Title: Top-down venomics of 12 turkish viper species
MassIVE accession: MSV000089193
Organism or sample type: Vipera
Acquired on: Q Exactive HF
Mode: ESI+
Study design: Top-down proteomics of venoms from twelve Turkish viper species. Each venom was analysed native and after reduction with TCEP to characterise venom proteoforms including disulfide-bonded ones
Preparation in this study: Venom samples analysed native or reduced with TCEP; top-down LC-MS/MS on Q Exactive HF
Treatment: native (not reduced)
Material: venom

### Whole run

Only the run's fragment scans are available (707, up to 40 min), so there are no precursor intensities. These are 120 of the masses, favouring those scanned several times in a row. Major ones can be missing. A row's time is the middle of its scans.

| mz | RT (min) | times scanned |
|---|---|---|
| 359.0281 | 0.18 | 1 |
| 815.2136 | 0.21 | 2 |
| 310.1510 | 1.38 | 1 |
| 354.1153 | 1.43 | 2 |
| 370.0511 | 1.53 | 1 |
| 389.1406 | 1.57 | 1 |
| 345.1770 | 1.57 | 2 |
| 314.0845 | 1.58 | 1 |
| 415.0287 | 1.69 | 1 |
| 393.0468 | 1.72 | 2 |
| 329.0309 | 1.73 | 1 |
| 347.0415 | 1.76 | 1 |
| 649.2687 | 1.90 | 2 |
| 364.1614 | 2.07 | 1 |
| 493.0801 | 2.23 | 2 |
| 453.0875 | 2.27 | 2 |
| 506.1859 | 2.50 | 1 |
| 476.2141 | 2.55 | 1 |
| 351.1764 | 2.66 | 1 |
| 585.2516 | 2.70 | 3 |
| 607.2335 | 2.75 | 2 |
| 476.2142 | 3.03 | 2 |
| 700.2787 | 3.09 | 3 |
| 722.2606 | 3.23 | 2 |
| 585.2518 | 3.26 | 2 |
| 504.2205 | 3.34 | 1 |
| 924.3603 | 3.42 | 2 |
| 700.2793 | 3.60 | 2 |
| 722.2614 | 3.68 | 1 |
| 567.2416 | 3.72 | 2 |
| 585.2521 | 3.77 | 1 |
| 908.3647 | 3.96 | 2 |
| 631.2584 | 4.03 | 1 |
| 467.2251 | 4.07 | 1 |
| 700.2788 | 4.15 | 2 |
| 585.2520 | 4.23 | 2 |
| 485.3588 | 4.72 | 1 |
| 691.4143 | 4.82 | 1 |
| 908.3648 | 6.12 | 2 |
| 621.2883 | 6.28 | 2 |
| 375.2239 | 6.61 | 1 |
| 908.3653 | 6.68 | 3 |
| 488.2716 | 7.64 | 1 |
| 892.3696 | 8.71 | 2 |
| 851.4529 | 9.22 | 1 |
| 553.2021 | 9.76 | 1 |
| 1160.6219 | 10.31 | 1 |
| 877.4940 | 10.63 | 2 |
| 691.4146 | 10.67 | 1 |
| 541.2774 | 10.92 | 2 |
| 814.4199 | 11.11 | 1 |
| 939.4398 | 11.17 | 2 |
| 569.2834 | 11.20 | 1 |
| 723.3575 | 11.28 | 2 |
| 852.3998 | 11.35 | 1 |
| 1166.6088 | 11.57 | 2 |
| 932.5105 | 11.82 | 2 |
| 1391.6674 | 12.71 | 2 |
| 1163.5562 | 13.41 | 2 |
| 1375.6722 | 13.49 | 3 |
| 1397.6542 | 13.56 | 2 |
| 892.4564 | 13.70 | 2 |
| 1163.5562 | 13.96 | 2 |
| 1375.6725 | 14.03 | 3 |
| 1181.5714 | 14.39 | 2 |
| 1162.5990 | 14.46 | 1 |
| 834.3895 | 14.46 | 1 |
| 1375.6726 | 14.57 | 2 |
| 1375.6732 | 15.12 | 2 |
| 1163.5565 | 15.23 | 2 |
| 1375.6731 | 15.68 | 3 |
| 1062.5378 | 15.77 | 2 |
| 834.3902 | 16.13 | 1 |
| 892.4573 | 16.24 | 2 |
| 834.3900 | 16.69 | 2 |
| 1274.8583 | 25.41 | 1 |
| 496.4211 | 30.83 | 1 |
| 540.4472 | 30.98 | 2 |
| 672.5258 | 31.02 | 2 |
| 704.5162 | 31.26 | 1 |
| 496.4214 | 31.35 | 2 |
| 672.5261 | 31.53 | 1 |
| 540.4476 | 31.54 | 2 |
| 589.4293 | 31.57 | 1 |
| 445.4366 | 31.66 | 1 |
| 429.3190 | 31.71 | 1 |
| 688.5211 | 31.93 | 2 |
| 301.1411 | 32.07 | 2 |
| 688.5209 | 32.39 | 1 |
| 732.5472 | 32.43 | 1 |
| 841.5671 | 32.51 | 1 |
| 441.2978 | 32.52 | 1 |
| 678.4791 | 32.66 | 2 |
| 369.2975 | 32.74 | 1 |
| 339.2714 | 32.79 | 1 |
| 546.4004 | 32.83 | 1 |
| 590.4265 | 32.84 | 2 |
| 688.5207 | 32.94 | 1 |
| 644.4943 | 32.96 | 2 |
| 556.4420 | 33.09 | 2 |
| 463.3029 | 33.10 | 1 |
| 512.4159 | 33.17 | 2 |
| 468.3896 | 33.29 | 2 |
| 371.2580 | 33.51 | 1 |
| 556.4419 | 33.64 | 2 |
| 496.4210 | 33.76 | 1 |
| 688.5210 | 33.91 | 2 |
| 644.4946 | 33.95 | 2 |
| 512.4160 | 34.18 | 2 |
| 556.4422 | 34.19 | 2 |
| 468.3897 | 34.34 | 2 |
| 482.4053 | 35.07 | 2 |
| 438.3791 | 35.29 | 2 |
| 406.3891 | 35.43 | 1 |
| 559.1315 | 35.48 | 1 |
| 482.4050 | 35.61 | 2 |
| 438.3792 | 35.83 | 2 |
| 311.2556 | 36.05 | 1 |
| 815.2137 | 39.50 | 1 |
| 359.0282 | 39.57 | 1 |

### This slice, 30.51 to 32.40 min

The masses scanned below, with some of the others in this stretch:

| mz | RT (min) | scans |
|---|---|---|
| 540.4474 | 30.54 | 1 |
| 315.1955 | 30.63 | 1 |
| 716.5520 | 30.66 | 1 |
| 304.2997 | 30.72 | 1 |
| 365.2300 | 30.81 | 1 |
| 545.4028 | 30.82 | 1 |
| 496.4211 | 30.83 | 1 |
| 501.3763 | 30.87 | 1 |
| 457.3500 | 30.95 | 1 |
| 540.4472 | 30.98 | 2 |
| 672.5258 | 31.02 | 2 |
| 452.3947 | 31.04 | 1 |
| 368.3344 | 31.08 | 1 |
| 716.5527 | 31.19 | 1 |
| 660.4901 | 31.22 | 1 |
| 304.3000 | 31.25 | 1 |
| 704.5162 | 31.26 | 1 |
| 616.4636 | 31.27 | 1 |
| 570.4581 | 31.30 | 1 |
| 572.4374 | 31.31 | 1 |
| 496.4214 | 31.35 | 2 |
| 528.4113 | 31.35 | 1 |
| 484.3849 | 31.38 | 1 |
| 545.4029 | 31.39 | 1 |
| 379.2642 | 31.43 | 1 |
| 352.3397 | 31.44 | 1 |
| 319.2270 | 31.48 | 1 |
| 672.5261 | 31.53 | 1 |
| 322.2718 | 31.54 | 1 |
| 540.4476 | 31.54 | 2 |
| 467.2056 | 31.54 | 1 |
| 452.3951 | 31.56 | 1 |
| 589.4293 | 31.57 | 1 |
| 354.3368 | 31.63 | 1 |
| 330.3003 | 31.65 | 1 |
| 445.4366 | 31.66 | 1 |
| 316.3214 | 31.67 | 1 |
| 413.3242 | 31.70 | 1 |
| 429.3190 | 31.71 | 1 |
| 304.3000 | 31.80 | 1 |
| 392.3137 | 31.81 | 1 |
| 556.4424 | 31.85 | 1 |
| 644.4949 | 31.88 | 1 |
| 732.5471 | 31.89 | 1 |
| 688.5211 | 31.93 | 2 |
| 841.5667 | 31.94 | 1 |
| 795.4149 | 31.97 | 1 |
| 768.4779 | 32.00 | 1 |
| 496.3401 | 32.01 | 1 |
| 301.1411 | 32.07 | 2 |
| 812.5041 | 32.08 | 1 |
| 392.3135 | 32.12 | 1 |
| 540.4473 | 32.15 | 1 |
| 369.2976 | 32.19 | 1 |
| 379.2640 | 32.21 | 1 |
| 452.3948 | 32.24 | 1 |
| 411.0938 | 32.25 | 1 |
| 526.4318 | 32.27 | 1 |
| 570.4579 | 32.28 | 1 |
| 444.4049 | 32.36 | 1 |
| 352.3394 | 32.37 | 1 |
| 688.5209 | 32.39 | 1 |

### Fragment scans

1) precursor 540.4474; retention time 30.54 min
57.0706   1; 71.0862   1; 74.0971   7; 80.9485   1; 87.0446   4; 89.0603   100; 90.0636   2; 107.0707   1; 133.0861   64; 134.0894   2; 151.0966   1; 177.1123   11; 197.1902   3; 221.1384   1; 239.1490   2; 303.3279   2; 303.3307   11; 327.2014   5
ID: C28H62NO8+; most likely C28H58O8 as [M+NH4]+. No structure assigned. Estimated probability 0.92. Class: Organooxygen compounds.
Chance of each structure for C28H58O8 [M+NH4]+:
CCCCCCCCCCCCCCOCCOCCOCCOCCOCCOCCOCCO 0.25
CCCCCCCCCCCCC(C)OCCOCCOCCOCCOCCOCCOCCO (in silico) 0.08
something else 0.67
Peak assignments:
327.2014 = C14H31O8+

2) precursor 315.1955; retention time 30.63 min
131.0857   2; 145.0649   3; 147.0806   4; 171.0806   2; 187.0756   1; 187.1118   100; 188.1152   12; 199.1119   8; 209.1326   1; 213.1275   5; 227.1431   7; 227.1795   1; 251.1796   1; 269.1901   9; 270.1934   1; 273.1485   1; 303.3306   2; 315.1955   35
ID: 1,4a-dimethyl-9-oxo-7-propan-2-yl-3,4,10,10a-tetrahydro-2H-phenanthrene-1-carboxylic acid, C20H26O3, [M+H]+, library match (level 2). SMILES c12cc(C(C)C)ccc1C1(C)CCCC(C)(C(=O)O)C1CC2=O.
Peak assignments:
131.0857 = C10H11+
145.0649 = C10H9O+
147.0806 = C10H11O+
171.0806 = C12H11O+
187.1118 = C13H15O+
199.1119 = C14H15O+
209.1326 = C16H17+
213.1275 = C15H17O+
227.1431 = C16H19O+ loss of C4H8O2
227.1795 = C17H23+ loss of C3H4O3
251.1796 = C19H23+ loss of CH2O2 + H2O
269.1901 = C19H25O+ loss of CH2O2
273.1485 = C17H21O3+ loss of C3H6
315.1955 = precursor

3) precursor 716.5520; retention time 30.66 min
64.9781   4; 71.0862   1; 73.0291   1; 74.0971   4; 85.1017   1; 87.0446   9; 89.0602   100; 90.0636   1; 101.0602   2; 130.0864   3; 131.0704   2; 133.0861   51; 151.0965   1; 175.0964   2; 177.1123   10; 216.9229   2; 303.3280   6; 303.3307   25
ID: [M+NH4]+ of C36H74O12; a weak lead is CCCCCCCCCCCCCCOCCOCCOCCOCCOCCOCCOCCOCCOCCOCCOCCO or something close to it. Estimated probability 0.58.
Peak assignments:
87.0446 = C4H7O2+
89.0602 = C4H9O2+
133.0861 = C6H13O3+
177.1123 = C8H17O4+

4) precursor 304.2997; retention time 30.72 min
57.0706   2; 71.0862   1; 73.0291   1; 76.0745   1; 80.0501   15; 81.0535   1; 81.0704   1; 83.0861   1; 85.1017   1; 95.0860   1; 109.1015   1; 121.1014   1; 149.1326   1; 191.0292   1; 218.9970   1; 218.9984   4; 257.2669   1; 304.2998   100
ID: Cetylpyridinium, CCCCCCCCCCCCCCCC[n+]1ccccc1 or a close isomer (C21H38N, [M]+). Estimated probability 0.92. Class: Pyridines and derivatives.
Peak assignments:
57.0706 = C4H9+
71.0862 = C5H11+
80.0501 = C5H6N+
81.0704 = C6H9+
83.0861 = C6H11+
85.1017 = C6H13+
95.0860 = C7H11+
109.1015 = C8H13+
121.1014 = C9H13+
149.1326 = C11H17+
304.2998 = precursor

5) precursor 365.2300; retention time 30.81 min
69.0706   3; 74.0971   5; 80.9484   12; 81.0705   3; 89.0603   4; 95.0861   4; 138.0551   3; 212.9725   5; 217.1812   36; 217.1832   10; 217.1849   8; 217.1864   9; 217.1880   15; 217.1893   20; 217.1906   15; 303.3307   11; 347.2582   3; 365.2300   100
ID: Small ions: 138.0551 C7H8NO2+, 95.0861 C7H11+, 89.0603 C4H9O2+, 81.0705 C6H9+, 74.0971 C4H12N+, 69.0706 C5H9+.

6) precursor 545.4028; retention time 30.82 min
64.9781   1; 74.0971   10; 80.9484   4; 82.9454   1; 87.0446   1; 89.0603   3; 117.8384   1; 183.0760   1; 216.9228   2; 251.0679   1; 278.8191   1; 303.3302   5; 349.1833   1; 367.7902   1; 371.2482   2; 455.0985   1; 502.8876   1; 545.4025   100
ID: Best ion formula, uncertain: C28H58NaO8+. Another ion of the same compound would help confirm this.

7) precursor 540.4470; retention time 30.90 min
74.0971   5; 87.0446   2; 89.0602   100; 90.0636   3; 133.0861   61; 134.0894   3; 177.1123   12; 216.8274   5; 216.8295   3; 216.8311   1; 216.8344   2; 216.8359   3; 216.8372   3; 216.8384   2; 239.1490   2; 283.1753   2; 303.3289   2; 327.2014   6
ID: [M+NH4]+ of C28H58O8; a weak lead is CCCCCCCCCCCCCCOCCOCCOCCOCCOCCOCCOCCO or something close to it. Estimated probability 0.58. Class: Organooxygen compounds.
Peak assignments:
327.2014 = C14H31O8+

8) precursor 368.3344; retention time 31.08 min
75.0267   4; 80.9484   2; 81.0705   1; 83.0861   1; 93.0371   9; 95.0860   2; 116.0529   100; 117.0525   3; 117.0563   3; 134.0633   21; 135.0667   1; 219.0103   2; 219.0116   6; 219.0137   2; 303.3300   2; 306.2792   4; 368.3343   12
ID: Candidate ion formulas, none certain: C23H46NS+ 0.16.

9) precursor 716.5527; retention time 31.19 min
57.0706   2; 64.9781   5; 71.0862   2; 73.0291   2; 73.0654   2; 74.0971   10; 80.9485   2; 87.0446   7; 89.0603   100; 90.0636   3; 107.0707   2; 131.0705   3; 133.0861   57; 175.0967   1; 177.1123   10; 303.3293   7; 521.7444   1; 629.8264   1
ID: C36H78NO12+; most likely C36H74O12 as [M+NH4]+. No structure assigned. Estimated probability 0.73.
Chance of each structure for C36H74O12 [M+NH4]+:
CCCCCCCCCCCCCCOCCOCCOCCOCCOCCOCCOCCOCCOCCOCCOCCO 0.46
something else 0.54
Peak assignments:
87.0446 = C4H7O2+
89.0603 = C4H9O2+
133.0861 = C6H13O3+
177.1123 = C8H17O4+

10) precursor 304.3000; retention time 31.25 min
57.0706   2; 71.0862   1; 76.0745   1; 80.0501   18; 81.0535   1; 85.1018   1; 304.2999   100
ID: Cetylpyridinium, CCCCCCCCCCCCCCCC[n+]1ccccc1 or a close isomer (C21H38N, [M]+). Estimated probability 0.98. Class: Pyridines and derivatives.
Peak assignments:
57.0706 = C4H9+
71.0862 = C5H11+
80.0501 = C5H6N+
85.1018 = C6H13+
304.2999 = precursor

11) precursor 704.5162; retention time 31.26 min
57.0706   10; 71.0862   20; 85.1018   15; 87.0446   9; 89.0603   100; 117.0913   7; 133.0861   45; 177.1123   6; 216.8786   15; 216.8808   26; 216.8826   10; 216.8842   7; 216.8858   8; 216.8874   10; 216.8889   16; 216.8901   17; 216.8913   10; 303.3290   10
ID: [M+NH4]+ of C34H70O13; a weak lead is CCCCCCCCCCOCCOCCOCCOCCOCCOCCOCCOCCOCCOCCOCCOCCO or something close to it. Estimated probability 0.52. Class: Organooxygen compounds.
Peak assignments:
57.0706 = C4H9+
71.0862 = C5H11+
85.1018 = C6H13+
87.0446 = C4H7O2+
89.0603 = C4H9O2+
117.0913 = C6H13O2+
133.0861 = C6H13O3+
177.1123 = C8H17O4+

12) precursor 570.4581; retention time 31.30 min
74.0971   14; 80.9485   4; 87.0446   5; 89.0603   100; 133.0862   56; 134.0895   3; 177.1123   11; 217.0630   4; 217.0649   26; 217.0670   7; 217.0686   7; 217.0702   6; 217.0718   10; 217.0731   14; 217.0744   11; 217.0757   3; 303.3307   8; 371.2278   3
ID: Best ion formula, uncertain: C29H64NO9+. Estimated probability 0.83. Class: Organooxygen compounds.
Peak assignments:
87.0446 = C4H7O2+
89.0603 = C4H9O2+
133.0862 = C6H13O3+
177.1123 = C8H17O4+
217.0718 = C9H13O6+

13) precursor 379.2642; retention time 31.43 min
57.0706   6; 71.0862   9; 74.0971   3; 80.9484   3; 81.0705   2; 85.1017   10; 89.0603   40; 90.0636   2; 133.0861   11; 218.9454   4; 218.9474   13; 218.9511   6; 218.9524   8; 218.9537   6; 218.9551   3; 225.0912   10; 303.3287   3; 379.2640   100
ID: Small ions: 133.0861 C6H13O3+, 89.0603 C4H9O2+, 85.1017 C6H13+, 74.0971 C4H12N+, 71.0862 C5H11+, 57.0706 C4H9+.

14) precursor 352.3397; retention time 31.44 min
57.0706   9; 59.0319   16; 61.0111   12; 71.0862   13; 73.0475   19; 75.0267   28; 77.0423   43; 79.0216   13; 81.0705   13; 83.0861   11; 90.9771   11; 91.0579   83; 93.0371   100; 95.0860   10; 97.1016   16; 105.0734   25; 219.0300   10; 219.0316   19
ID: Small ions: 97.1016 C7H13+, 95.0860 C7H11+, 83.0861 C6H11+, 81.0705 C6H9+, 71.0862 C5H11+, 57.0706 C4H9+.

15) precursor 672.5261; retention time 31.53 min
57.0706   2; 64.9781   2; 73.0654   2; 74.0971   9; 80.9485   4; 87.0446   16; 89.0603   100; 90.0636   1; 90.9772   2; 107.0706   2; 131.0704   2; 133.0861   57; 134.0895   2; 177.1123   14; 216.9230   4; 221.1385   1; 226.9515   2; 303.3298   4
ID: Likely CCCCCCCCCCCCCCOCCOCCOCCOCCOCCOCCOCCOCCOCCOCCO or a close isomer (C34H70O11, [M+NH4]+). Estimated probability 0.73. Class: Organooxygen compounds.
Peak assignments:
87.0446 = C4H7O2+
89.0603 = C4H9O2+
133.0861 = C6H13O3+
177.1123 = C8H17O4+

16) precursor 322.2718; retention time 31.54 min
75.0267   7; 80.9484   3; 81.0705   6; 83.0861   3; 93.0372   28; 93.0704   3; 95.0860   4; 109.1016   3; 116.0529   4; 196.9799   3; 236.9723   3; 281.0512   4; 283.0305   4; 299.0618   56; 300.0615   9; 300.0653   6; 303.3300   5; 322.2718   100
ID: Small ions: 109.1016 C8H13+, 95.0860 C7H11+, 83.0861 C6H11+, 81.0705 C6H9+.

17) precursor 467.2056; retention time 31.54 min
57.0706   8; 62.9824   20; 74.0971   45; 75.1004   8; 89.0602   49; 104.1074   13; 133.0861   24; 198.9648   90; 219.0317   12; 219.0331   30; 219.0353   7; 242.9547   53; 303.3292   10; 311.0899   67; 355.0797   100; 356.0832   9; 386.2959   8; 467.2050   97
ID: Small ions: 133.0861 C6H13O3+, 104.1074 C5H14NO+, 89.0602 C4H9O2+, 74.0971 C4H12N+, 57.0706 C4H9+.

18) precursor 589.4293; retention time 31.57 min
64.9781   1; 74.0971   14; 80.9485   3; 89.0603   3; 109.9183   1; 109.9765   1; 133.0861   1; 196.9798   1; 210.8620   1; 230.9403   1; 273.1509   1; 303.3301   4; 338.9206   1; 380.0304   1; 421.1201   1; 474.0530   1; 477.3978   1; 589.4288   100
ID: Best ion formula, uncertain: C30H62NaO9+. Another ion of the same compound would help confirm this.

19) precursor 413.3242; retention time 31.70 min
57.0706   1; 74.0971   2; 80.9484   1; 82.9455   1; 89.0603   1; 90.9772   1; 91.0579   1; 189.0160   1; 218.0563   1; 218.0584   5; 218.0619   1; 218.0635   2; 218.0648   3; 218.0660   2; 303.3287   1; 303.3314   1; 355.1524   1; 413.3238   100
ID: Small ions: 89.0603 C4H9O2+, 74.0971 C4H12N+, 57.0706 C4H9+.

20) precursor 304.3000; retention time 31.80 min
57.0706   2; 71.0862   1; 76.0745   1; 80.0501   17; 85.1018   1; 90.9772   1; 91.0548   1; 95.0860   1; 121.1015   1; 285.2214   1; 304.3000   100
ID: Likely Cetylpyridinium, CCCCCCCCCCCCCCCC[n+]1ccccc1 or a close isomer (C21H38N, [M]+). Estimated probability 0.87. Class: Pyridines and derivatives. A better scan would help confirm this.
Peak assignments:
57.0706 = C4H9+
71.0862 = C5H11+
80.0501 = C5H6N+
85.1018 = C6H13+
121.1015 = C9H13+
304.3000 = precursor

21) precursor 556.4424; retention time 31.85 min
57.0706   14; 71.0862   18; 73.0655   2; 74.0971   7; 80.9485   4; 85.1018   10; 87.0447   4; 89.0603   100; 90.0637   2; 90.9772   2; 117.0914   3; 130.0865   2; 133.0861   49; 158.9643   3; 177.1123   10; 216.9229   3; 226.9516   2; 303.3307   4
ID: [M+NH4]+ of C28H58O9; a weak lead is Octaethylene glycol monododecyl ether, CCCCCCCCCCCCOCCOCCOCCOCCOCCOCCOCCOCCO or something close to it. Estimated probability 0.52.
Chance of each structure for C28H58O9 [M+NH4]+:
Octaethylene glycol monododecyl ether, CCCCCCCCCCCCOCCOCCOCCOCCOCCOCCOCCOCCO 0.41
something else 0.59
Peak assignments:
57.0706 = C4H9+
71.0862 = C5H11+
85.1018 = C6H13+
89.0603 = C4H9O2+
133.0861 = C6H13O3+
177.1123 = C8H17O4+

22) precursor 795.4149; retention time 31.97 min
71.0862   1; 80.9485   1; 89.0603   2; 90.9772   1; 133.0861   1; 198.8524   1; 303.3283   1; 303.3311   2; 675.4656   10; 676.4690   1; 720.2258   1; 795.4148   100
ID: Small ions: 133.0861 C6H13O3+, 89.0603 C4H9O2+, 71.0862 C5H11+.

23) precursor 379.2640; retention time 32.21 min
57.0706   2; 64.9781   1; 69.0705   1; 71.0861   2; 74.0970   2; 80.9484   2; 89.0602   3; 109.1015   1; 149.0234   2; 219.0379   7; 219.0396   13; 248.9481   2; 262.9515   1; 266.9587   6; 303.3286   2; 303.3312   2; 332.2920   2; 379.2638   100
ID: Small ions: 149.0234 C8H5O3+, 109.1015 C8H13+, 89.0602 C4H9O2+, 74.0970 C4H12N+, 71.0861 C5H11+, 69.0705 C5H9+, 57.0706 C4H9+.

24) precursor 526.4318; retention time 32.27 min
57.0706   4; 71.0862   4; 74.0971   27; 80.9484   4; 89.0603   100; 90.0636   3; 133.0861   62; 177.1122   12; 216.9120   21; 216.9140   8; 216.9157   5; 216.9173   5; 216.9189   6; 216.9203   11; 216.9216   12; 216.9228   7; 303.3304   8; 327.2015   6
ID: Best ion formula, uncertain: C27H60NO8+. Estimated probability 0.62.
Peak assignments:
57.0706 = C4H9+
327.2015 = C14H31O8+

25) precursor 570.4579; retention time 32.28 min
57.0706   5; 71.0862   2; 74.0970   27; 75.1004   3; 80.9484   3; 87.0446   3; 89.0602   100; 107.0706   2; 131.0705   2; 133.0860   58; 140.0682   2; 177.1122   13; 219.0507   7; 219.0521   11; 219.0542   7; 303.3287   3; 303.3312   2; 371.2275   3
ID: Best ion formula, uncertain: C29H64NO9+. Estimated probability 0.83.
Peak assignments:
57.0706 = C4H9+
89.0602 = C4H9O2+
133.0860 = C6H13O3+
177.1122 = C8H17O4+

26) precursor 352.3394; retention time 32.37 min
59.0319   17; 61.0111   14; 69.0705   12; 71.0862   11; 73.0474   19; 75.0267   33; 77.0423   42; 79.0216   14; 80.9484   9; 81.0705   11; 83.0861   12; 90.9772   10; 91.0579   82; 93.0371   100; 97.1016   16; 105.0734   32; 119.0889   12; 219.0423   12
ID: Small ions: 97.1016 C7H13+, 83.0861 C6H11+, 81.0705 C6H9+, 71.0862 C5H11+, 69.0705 C5H9+.

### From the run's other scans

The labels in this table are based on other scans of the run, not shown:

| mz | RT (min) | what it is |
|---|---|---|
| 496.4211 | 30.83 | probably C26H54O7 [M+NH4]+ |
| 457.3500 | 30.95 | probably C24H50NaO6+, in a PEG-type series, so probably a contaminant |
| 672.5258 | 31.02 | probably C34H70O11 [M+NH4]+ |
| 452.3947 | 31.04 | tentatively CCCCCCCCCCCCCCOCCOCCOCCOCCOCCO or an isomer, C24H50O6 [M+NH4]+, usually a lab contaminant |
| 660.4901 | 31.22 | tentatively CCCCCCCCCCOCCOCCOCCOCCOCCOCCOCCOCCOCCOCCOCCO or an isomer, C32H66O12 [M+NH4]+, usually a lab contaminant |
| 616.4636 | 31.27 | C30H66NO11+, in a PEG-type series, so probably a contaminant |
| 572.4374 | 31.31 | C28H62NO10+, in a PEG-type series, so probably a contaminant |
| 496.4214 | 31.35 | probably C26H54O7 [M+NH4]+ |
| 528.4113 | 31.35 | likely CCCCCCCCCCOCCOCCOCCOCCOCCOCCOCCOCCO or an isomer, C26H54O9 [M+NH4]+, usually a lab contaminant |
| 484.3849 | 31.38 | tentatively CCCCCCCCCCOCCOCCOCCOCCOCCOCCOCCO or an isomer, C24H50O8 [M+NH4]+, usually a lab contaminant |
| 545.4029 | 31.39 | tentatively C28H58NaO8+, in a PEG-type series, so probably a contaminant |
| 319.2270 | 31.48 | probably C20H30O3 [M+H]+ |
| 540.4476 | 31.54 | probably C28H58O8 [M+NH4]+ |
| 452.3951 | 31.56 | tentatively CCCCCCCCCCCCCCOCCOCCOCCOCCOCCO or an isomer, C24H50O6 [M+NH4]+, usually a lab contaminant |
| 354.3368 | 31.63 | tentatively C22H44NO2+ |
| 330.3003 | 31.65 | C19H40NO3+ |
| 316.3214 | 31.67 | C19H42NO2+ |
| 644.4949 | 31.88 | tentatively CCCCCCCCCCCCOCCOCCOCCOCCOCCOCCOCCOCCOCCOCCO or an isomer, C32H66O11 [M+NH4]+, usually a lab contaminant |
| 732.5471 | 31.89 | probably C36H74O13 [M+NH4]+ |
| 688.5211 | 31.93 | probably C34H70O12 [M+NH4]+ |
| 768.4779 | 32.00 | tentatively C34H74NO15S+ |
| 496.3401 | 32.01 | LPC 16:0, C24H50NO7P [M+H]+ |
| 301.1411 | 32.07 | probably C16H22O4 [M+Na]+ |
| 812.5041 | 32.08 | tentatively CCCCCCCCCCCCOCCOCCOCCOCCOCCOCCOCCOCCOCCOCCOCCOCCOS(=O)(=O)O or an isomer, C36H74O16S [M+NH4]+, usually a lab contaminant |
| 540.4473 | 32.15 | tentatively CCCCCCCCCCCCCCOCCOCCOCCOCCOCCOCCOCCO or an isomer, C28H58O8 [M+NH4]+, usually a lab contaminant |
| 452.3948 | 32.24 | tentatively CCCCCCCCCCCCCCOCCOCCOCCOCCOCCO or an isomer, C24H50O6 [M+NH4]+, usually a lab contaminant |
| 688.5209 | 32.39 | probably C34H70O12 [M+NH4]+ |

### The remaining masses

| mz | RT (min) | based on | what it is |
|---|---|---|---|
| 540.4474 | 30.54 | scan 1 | probably C28H58O8 [M+NH4]+ |
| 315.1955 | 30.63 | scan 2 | putatively 1,4a-dimethyl-9-oxo-7-propan-2-yl-3,4,10,10a-tetrahydro-2H-phenanthrene-1-carboxylic acid, C20H26O3 [M+H]+ |
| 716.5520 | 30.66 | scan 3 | tentatively CCCCCCCCCCCCCCOCCOCCOCCOCCOCCOCCOCCOCCOCCOCCOCCO or an isomer, C36H74O12 [M+NH4]+, usually a lab contaminant |
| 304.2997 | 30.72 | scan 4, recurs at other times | Cetylpyridinium or an isomer, C21H38N [M]+, usually a lab contaminant (perhaps background, or a peak's tail) |
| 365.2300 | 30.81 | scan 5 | unknown |
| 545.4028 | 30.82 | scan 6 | tentatively C28H58NaO8+, in a PEG-type series, so probably a contaminant |
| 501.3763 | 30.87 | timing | probably [M+Na]+ of the molecule that gives 496.4211 (C26H54O7) |
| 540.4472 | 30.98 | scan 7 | tentatively CCCCCCCCCCCCCCOCCOCCOCCOCCOCCOCCOCCO or an isomer, C28H58O8 [M+NH4]+, usually a lab contaminant |
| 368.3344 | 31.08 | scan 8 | unknown |
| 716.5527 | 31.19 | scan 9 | probably C36H74O12 [M+NH4]+ |
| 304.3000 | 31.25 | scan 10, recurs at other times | Cetylpyridinium or an isomer, C21H38N [M]+, usually a lab contaminant (perhaps background, or a peak's tail) |
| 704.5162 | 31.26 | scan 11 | tentatively CCCCCCCCCCOCCOCCOCCOCCOCCOCCOCCOCCOCCOCCOCCOCCO or an isomer, C34H70O13 [M+NH4]+, usually a lab contaminant |
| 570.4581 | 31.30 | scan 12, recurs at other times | tentatively C29H64NO9+ (perhaps background, or a peak's tail) |
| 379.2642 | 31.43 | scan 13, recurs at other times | unknown (perhaps background, or a peak's tail) |
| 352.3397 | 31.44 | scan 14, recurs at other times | unknown (perhaps background, or a peak's tail) |
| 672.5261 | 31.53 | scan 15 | likely CCCCCCCCCCCCCCOCCOCCOCCOCCOCCOCCOCCOCCOCCOCCO or an isomer, C34H70O11 [M+NH4]+, usually a lab contaminant |
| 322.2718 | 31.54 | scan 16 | unknown |
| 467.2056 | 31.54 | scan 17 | unknown |
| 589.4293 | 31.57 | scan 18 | tentatively C30H62NaO9+, in a PEG-type series, so probably a contaminant |
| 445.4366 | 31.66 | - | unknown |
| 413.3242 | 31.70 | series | likely an ethoxylated polymer, one of a series with steps of C2H4O |
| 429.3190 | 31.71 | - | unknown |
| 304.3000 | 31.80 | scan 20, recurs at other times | likely Cetylpyridinium or an isomer, C21H38N [M]+, usually a lab contaminant (perhaps background, or a peak's tail) |
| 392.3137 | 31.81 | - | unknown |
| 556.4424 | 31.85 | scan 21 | tentatively Octaethylene glycol monododecyl ether or an isomer, C28H58O9 [M+NH4]+, usually a lab contaminant |
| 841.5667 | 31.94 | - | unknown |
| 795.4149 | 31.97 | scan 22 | unknown |
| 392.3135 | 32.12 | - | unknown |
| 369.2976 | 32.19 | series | likely an ethoxylated polymer, one of a series with steps of C2H4O |
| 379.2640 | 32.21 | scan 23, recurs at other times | unknown (perhaps background, or a peak's tail) |
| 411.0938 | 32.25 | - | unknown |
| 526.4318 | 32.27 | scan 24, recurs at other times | tentatively C27H60NO8+ (perhaps background, or a peak's tail) |
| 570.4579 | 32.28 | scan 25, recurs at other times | tentatively C29H64NO9+ (perhaps background, or a peak's tail) |
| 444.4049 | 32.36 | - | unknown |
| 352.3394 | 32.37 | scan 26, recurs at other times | unknown (perhaps background, or a peak's tail) |

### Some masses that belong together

- At 30.83 min, 2 masses probably come from one molecule, C26H54O7: 496.4211 [M+NH4]+ and 501.3763 [M+Na]+.